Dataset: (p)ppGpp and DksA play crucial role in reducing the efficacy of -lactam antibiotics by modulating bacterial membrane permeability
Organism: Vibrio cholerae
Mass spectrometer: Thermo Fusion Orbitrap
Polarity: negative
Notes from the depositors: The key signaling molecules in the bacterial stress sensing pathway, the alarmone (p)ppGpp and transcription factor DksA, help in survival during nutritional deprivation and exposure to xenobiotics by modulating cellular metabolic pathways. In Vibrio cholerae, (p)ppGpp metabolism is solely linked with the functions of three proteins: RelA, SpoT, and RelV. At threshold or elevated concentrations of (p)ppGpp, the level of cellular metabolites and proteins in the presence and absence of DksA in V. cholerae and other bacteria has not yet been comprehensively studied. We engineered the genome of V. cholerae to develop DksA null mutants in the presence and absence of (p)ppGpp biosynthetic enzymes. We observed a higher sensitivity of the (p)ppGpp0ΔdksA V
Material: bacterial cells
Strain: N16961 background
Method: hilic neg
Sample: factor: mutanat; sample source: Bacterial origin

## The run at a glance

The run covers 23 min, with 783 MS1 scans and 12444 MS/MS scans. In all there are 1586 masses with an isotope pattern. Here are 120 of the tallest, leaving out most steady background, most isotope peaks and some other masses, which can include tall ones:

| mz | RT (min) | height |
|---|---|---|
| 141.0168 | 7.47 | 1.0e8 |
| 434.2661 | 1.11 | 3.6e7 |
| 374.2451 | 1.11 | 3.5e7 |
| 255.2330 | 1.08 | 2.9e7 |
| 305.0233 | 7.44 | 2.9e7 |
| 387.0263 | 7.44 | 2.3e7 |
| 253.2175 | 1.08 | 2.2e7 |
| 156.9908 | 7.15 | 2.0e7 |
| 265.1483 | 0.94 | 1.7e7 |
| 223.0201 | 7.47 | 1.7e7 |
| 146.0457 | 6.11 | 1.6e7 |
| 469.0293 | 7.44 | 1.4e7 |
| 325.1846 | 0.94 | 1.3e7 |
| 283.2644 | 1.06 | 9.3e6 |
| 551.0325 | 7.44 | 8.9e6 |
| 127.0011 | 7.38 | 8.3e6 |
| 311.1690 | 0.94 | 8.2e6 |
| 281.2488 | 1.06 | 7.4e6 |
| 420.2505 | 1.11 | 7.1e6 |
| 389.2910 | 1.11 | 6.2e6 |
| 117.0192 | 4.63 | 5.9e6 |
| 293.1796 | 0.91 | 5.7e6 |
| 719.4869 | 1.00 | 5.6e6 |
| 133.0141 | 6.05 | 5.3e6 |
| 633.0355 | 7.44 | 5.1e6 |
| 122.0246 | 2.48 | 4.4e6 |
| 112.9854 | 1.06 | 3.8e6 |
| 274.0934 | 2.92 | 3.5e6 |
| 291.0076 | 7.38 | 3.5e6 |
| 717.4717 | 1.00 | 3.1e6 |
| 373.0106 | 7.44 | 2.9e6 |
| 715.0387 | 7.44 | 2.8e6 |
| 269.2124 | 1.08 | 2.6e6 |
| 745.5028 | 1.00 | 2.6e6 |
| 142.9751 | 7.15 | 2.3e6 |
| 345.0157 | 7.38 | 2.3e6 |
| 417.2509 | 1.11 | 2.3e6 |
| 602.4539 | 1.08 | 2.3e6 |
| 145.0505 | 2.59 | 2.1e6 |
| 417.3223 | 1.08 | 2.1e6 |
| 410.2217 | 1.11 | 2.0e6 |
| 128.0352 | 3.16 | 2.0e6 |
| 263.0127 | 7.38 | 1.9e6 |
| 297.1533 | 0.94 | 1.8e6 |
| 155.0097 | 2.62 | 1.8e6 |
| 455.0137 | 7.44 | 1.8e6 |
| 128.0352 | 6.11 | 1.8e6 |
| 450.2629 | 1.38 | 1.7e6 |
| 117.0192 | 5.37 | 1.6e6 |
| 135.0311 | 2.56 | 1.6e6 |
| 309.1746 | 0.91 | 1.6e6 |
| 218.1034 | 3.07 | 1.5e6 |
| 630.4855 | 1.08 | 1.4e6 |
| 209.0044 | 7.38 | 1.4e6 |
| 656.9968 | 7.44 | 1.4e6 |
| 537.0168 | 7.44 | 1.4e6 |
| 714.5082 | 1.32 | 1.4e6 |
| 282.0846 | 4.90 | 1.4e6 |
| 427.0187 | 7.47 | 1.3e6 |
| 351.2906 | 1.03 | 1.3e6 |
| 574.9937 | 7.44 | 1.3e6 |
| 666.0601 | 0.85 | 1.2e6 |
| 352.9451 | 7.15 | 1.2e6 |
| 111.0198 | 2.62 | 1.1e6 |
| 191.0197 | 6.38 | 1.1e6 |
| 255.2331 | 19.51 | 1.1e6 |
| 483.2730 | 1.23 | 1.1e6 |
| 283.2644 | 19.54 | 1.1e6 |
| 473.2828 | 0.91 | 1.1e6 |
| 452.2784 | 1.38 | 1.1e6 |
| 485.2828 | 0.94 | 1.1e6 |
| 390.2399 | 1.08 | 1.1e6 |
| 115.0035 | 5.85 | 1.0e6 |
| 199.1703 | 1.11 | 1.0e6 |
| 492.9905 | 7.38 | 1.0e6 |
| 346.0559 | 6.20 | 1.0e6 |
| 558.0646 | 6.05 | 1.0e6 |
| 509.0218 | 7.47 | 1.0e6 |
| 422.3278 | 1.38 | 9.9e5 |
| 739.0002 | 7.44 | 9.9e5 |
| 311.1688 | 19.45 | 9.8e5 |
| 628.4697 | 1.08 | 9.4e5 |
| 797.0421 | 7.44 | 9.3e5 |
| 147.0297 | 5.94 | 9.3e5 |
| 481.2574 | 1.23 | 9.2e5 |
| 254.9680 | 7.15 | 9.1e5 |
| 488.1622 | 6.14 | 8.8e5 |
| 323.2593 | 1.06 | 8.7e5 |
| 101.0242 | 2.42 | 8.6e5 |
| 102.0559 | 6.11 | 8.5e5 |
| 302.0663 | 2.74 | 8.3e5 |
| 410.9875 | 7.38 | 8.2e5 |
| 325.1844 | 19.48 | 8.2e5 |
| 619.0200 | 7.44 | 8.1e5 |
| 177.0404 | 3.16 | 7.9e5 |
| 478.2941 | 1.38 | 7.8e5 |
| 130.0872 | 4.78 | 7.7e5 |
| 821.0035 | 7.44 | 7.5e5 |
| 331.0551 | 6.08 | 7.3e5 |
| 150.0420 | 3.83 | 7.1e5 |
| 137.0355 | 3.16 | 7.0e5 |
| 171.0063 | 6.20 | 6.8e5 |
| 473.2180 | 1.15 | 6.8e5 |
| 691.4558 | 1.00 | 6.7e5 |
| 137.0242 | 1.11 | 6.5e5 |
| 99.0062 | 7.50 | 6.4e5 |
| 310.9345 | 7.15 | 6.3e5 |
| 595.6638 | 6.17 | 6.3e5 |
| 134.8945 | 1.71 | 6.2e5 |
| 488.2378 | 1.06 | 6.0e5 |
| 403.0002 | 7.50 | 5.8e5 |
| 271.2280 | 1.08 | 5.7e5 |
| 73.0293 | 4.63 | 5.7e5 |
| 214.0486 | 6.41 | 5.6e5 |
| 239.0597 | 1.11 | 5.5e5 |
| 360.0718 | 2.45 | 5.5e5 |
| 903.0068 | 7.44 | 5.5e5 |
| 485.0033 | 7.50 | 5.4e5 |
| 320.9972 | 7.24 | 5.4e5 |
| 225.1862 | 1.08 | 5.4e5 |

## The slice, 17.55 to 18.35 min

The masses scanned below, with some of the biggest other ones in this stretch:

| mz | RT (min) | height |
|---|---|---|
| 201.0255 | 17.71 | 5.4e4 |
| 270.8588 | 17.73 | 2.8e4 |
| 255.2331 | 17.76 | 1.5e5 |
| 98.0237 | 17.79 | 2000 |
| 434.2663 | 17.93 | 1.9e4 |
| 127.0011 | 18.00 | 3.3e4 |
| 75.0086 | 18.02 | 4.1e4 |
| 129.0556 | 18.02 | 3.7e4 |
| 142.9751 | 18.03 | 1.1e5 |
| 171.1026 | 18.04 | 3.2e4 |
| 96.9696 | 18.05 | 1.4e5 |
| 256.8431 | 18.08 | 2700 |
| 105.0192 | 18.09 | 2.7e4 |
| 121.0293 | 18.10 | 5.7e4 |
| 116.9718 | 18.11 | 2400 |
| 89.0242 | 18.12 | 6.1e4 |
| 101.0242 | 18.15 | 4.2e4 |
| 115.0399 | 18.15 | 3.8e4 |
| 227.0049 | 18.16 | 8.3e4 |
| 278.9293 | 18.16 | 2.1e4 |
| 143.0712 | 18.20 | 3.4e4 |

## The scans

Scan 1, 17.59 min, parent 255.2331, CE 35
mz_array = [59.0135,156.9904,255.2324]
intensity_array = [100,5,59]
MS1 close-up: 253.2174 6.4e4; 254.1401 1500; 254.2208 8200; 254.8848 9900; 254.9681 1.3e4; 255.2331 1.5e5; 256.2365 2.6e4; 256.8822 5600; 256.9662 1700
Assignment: Likely formula C16H32O2 ([M-H]-, ion C16H31O2-).
Structure candidates for C16H32O2 [M-H]-, most likely first: Tetradecyl acetate, CCCCCCCCCCCCCCOC(C)=O, p=25% | tetradecan-2-yl acetate, CCCCCCCCCCCCC(C)OC(C)=O, p=3% | none of these, p=72%
Peak assignments: m/z 59.0135 C2H3O2- | m/z 255.2324 precursor

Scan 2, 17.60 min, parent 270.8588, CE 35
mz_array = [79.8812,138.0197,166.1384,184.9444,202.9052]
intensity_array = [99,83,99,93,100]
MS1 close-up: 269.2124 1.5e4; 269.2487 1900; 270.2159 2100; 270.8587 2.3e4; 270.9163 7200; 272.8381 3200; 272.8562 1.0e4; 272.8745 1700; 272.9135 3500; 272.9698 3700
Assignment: Reads as inorganic or metal-containing ion.

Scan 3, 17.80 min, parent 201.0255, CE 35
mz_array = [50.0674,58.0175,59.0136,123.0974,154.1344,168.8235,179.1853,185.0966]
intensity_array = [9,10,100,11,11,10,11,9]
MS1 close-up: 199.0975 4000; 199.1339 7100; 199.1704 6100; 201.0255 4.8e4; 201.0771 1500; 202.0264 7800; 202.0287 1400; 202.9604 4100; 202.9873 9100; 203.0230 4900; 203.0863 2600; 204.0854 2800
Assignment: Unassigned.

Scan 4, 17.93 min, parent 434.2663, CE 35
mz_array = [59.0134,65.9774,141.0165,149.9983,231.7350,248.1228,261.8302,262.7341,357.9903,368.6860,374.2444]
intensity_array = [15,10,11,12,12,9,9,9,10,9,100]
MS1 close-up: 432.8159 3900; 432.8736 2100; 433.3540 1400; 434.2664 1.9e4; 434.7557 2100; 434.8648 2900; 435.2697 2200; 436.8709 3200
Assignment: Likely formula C21H33N3O3 ([M+CH3COO]-, ion C23H36N3O5-). Likely class: Benzene and substituted derivatives. A better scan would help confirm this.
Structure candidates for C21H33N3O3 [M+CH3COO]-, most likely first: CC(C)(C)C(=O)Nc1cc(NC(=O)C(C)(C)C)cc(NC(=O)C(C)(C)C)c1, p=35% | N-[3,5-bis(3-methylbutanoylamino)phenyl]-3-methylbutanamide, CC(C)CC(=O)Nc1cc(NC(=O)CC(C)C)cc(NC(=O)CC(C)C)c1, p=3% | none of these, p=62%
Peak assignments: m/z 59.0134 C2H3O2- | m/z 141.0165 C4H3N3O3-• | m/z 374.2444 C21H32N3O3-

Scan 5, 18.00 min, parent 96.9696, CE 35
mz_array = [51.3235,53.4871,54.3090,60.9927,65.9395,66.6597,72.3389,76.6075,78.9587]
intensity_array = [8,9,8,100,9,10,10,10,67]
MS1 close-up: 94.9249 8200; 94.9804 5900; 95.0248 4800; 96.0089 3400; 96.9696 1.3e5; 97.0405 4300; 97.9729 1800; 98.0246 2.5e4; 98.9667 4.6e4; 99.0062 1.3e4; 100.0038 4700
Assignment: Likely formula CH3ClO3 ([M-H]-, ion CH2ClO3-). A better scan would help confirm this.
Structure candidates, most likely first: chloromethanetriol, OC(O)(O)Cl as [M-H]-, p=23% | Carbonic acid, O=C(O)O as [M+Cl]-, p=9% | none of these, p=68%
Peak assignments: m/z 60.9927 CHO3- | m/z 78.9587 CClO2-

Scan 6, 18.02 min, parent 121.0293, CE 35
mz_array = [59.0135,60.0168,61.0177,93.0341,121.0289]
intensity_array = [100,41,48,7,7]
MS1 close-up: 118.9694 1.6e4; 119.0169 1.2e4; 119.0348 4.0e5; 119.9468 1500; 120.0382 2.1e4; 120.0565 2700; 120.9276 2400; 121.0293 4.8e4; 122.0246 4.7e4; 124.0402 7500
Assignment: Likely formula C7H6O2 ([M-H]-, ion C7H5O2-).

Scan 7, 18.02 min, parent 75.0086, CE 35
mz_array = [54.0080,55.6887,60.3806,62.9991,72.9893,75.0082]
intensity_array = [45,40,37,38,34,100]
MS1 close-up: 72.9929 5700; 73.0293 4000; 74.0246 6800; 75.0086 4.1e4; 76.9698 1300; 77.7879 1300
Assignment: Ion formula probably C2H3O3-. A better scan would help confirm this. Some main peaks are unassigned, so the spectrum may be mixed.

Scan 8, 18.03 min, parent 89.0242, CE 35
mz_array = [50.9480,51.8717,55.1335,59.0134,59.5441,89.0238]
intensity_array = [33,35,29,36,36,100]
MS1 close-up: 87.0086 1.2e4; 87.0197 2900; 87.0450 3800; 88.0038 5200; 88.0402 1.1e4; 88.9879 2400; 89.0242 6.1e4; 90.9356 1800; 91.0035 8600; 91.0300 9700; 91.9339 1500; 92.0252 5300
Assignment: Composition C3H5O3-; not identified further. Possibly formed in the source.

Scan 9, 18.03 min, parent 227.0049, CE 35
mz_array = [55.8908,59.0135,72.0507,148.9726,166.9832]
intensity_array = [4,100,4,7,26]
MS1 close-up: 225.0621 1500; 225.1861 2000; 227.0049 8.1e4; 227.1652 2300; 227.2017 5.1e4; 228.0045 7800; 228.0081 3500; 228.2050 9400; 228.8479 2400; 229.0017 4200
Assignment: Precursor loses C2H4O2 to 166.9832. Ranked ion formulas (unconfirmed): C8H8N2O2PS-, score 0.08.

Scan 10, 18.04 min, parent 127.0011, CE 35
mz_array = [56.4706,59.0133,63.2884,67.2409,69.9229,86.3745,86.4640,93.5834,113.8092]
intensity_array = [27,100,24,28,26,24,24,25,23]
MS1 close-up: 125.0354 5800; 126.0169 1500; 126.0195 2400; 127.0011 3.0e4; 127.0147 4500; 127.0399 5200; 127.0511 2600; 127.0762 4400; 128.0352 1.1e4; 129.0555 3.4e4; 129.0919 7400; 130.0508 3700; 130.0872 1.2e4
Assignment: Ion formula probably C3H4NaO4-. Another ion of the same compound would help confirm this. Some main peaks are unassigned, so the spectrum may be mixed.

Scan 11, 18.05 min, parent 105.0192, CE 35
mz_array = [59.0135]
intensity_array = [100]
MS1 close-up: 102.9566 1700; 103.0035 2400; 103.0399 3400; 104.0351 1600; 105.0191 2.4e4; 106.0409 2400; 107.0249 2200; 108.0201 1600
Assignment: Composition C3H5O4-; not identified further. A better scan would help confirm this.
Peak assignments: m/z 59.0135 C2H3O2-

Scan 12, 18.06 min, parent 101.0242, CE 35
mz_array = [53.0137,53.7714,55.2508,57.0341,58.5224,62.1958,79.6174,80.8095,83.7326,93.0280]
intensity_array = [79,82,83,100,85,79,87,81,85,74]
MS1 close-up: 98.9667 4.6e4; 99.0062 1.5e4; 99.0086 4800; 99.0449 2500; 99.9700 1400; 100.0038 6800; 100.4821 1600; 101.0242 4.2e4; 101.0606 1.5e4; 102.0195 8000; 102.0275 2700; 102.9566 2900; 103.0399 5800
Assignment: Ion formula probably C4H5O3-. A better scan would help confirm this. Some main peaks are unassigned, so the spectrum may be mixed.

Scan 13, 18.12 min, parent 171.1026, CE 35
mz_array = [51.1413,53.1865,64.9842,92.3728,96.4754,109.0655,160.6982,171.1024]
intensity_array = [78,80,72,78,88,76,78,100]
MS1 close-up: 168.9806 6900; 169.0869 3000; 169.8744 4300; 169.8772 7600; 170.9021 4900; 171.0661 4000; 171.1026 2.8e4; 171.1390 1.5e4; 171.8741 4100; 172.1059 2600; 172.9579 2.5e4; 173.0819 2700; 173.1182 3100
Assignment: Ion formula probably C9H15O3-. A better scan would help confirm this. Some main peaks are unassigned, so the spectrum may be mixed.

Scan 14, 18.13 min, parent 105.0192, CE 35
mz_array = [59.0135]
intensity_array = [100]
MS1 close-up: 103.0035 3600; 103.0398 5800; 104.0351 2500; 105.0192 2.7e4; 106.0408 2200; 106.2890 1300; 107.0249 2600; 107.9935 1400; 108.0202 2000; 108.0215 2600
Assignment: Composition C3H5O4-; not identified further.
Peak assignments: m/z 59.0135 C2H3O2-

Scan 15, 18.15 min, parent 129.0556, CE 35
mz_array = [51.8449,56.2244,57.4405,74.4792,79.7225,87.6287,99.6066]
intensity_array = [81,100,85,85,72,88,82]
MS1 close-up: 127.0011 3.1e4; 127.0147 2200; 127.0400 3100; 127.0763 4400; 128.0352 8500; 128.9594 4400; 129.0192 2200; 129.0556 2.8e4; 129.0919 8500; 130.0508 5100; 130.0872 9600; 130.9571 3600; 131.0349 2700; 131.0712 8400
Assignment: Composition C6H9O3-; not identified further. A better scan would help confirm this. Some main peaks are unassigned, so the spectrum may be mixed.

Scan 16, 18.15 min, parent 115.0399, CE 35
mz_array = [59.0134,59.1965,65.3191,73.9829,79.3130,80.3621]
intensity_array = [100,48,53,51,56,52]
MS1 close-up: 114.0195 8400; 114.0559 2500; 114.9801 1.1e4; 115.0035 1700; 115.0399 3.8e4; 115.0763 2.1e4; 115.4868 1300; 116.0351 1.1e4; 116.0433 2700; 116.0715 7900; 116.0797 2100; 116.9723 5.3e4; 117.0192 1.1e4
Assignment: Composition C5H7O3-; not identified further. A better scan would help confirm this. Some main peaks are unassigned, so the spectrum may be mixed. The spectrum may be mixed.

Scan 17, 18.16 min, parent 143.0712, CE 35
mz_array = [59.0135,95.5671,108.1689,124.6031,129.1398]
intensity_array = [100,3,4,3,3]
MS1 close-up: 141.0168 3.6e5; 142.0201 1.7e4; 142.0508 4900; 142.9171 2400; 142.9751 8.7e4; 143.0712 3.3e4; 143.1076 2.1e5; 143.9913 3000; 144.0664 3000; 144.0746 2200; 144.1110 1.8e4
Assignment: Likely formula C7H12O3 ([M-H]-, ion C7H11O3-). A better scan would help confirm this. The spectrum may be mixed.
Peak assignments: m/z 59.0135 C2H3O2-

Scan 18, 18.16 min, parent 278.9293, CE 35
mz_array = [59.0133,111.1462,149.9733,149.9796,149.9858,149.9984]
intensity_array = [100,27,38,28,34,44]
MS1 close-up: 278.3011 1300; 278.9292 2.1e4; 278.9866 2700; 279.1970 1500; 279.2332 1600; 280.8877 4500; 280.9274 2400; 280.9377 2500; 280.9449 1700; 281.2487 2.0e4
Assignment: Reads as salt cluster ion (C4H6O8ClNaK-).

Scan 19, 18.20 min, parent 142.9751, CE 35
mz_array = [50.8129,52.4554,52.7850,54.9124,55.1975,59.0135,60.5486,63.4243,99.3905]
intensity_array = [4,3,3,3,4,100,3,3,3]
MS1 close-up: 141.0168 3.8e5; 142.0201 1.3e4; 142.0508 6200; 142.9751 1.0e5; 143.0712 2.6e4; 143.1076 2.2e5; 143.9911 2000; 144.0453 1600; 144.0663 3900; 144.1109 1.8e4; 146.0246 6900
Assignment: Ion formula probably C2H4ClO5-. Another ion of the same compound would help confirm this. The spectrum may be mixed.

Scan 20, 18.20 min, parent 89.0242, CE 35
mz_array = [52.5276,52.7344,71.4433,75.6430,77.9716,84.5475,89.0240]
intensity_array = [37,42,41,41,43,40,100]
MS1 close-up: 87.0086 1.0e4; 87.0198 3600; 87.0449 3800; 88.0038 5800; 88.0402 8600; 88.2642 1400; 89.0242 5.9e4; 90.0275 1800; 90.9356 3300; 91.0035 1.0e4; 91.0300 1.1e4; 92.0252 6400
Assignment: Ion formula probably C3H5O3-. A better scan would help confirm this. Some main peaks are unassigned, so the spectrum may be mixed.

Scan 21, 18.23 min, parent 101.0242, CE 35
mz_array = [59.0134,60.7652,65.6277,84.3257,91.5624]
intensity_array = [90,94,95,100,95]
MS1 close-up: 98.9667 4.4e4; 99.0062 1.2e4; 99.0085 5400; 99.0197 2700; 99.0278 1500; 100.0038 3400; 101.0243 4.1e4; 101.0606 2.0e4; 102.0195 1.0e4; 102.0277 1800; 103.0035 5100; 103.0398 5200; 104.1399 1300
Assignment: Composition C4H5O3-; not identified further. A better scan would help confirm this. Some main peaks are unassigned, so the spectrum may be mixed.

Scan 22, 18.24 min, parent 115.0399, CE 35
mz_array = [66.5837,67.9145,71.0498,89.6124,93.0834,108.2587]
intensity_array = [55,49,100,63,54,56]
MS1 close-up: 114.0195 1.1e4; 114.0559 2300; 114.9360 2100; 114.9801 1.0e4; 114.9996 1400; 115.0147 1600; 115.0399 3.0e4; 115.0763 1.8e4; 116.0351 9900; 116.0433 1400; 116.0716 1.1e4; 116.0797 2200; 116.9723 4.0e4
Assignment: Composition C5H7O3-; not identified further. A better scan would help confirm this. Some main peaks are unassigned, so the spectrum may be mixed. The spectrum may be mixed.

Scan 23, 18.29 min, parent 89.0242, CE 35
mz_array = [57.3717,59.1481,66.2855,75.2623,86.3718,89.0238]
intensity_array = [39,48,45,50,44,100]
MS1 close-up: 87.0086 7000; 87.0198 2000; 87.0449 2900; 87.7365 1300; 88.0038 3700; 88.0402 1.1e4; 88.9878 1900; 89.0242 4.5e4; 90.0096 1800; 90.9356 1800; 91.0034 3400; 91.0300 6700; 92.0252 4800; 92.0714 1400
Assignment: Ion formula probably C3H5O3-. A better scan would help confirm this. Some main peaks are unassigned, so the spectrum may be mixed.

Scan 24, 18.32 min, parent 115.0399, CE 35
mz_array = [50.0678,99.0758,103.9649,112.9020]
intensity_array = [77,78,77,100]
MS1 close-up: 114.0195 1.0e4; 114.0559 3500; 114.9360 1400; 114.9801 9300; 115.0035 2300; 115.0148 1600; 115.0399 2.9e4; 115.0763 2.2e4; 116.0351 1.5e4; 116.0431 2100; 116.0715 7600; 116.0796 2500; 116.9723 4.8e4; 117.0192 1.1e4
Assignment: Composition C5H7O3-; not identified further. A better scan would help confirm this. Some main peaks are unassigned, so the spectrum may be mixed. The spectrum may be mixed.

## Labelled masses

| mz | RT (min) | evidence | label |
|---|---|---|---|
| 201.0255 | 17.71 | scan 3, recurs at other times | unassigned (perhaps background, or a peak's tail) |
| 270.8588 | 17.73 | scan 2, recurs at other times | probably an inorganic or metal-containing ion (perhaps background, or a peak's tail) |
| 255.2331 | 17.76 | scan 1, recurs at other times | probably C16H32O2 [M-H]- (perhaps background, or a peak's tail) |
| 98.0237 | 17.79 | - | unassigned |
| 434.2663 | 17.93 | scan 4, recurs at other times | probably C21H33N3O3 [M+CH3COO]- (perhaps background, or a peak's tail) |
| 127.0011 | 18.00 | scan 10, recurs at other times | tentatively C3H4NaO4- (the spectrum may be mixed) (perhaps background, or a peak's tail) |
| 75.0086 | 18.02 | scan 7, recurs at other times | tentatively C2H3O3- (the spectrum may be mixed) (perhaps background, or a peak's tail) |
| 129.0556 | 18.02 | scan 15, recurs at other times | probably C6H9O3- (the spectrum may be mixed) (perhaps background, or a peak's tail) |
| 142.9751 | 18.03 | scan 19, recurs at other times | tentatively C2H4ClO5- (the spectrum may be mixed) (perhaps background, or a peak's tail) |
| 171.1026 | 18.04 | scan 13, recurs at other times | tentatively C9H15O3- (the spectrum may be mixed) (perhaps background, or a peak's tail) |
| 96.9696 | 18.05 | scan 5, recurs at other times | probably CH3ClO3 [M-H]- (perhaps background, or a peak's tail) |
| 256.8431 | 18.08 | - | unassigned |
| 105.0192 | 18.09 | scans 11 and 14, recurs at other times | probably C3H5O4- (perhaps background, or a peak's tail) |
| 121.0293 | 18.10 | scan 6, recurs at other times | probably C7H6O2 [M-H]- (perhaps background, or a peak's tail) |
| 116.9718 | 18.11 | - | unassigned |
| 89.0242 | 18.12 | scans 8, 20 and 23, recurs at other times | probably C3H5O3- (perhaps background, or a peak's tail) |
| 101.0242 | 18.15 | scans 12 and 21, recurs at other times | tentatively C4H5O3- (the spectrum may be mixed) (perhaps background, or a peak's tail) |
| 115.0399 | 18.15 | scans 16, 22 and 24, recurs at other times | probably C5H7O3- (the spectrum may be mixed) (perhaps background, or a peak's tail) |
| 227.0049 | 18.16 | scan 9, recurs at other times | unassigned (perhaps background, or a peak's tail) |
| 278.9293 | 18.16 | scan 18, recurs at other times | probably a salt cluster ion (perhaps background, or a peak's tail) |
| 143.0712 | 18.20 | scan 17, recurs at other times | probably C7H12O3 [M-H]- (the spectrum may be mixed) (perhaps background, or a peak's tail) |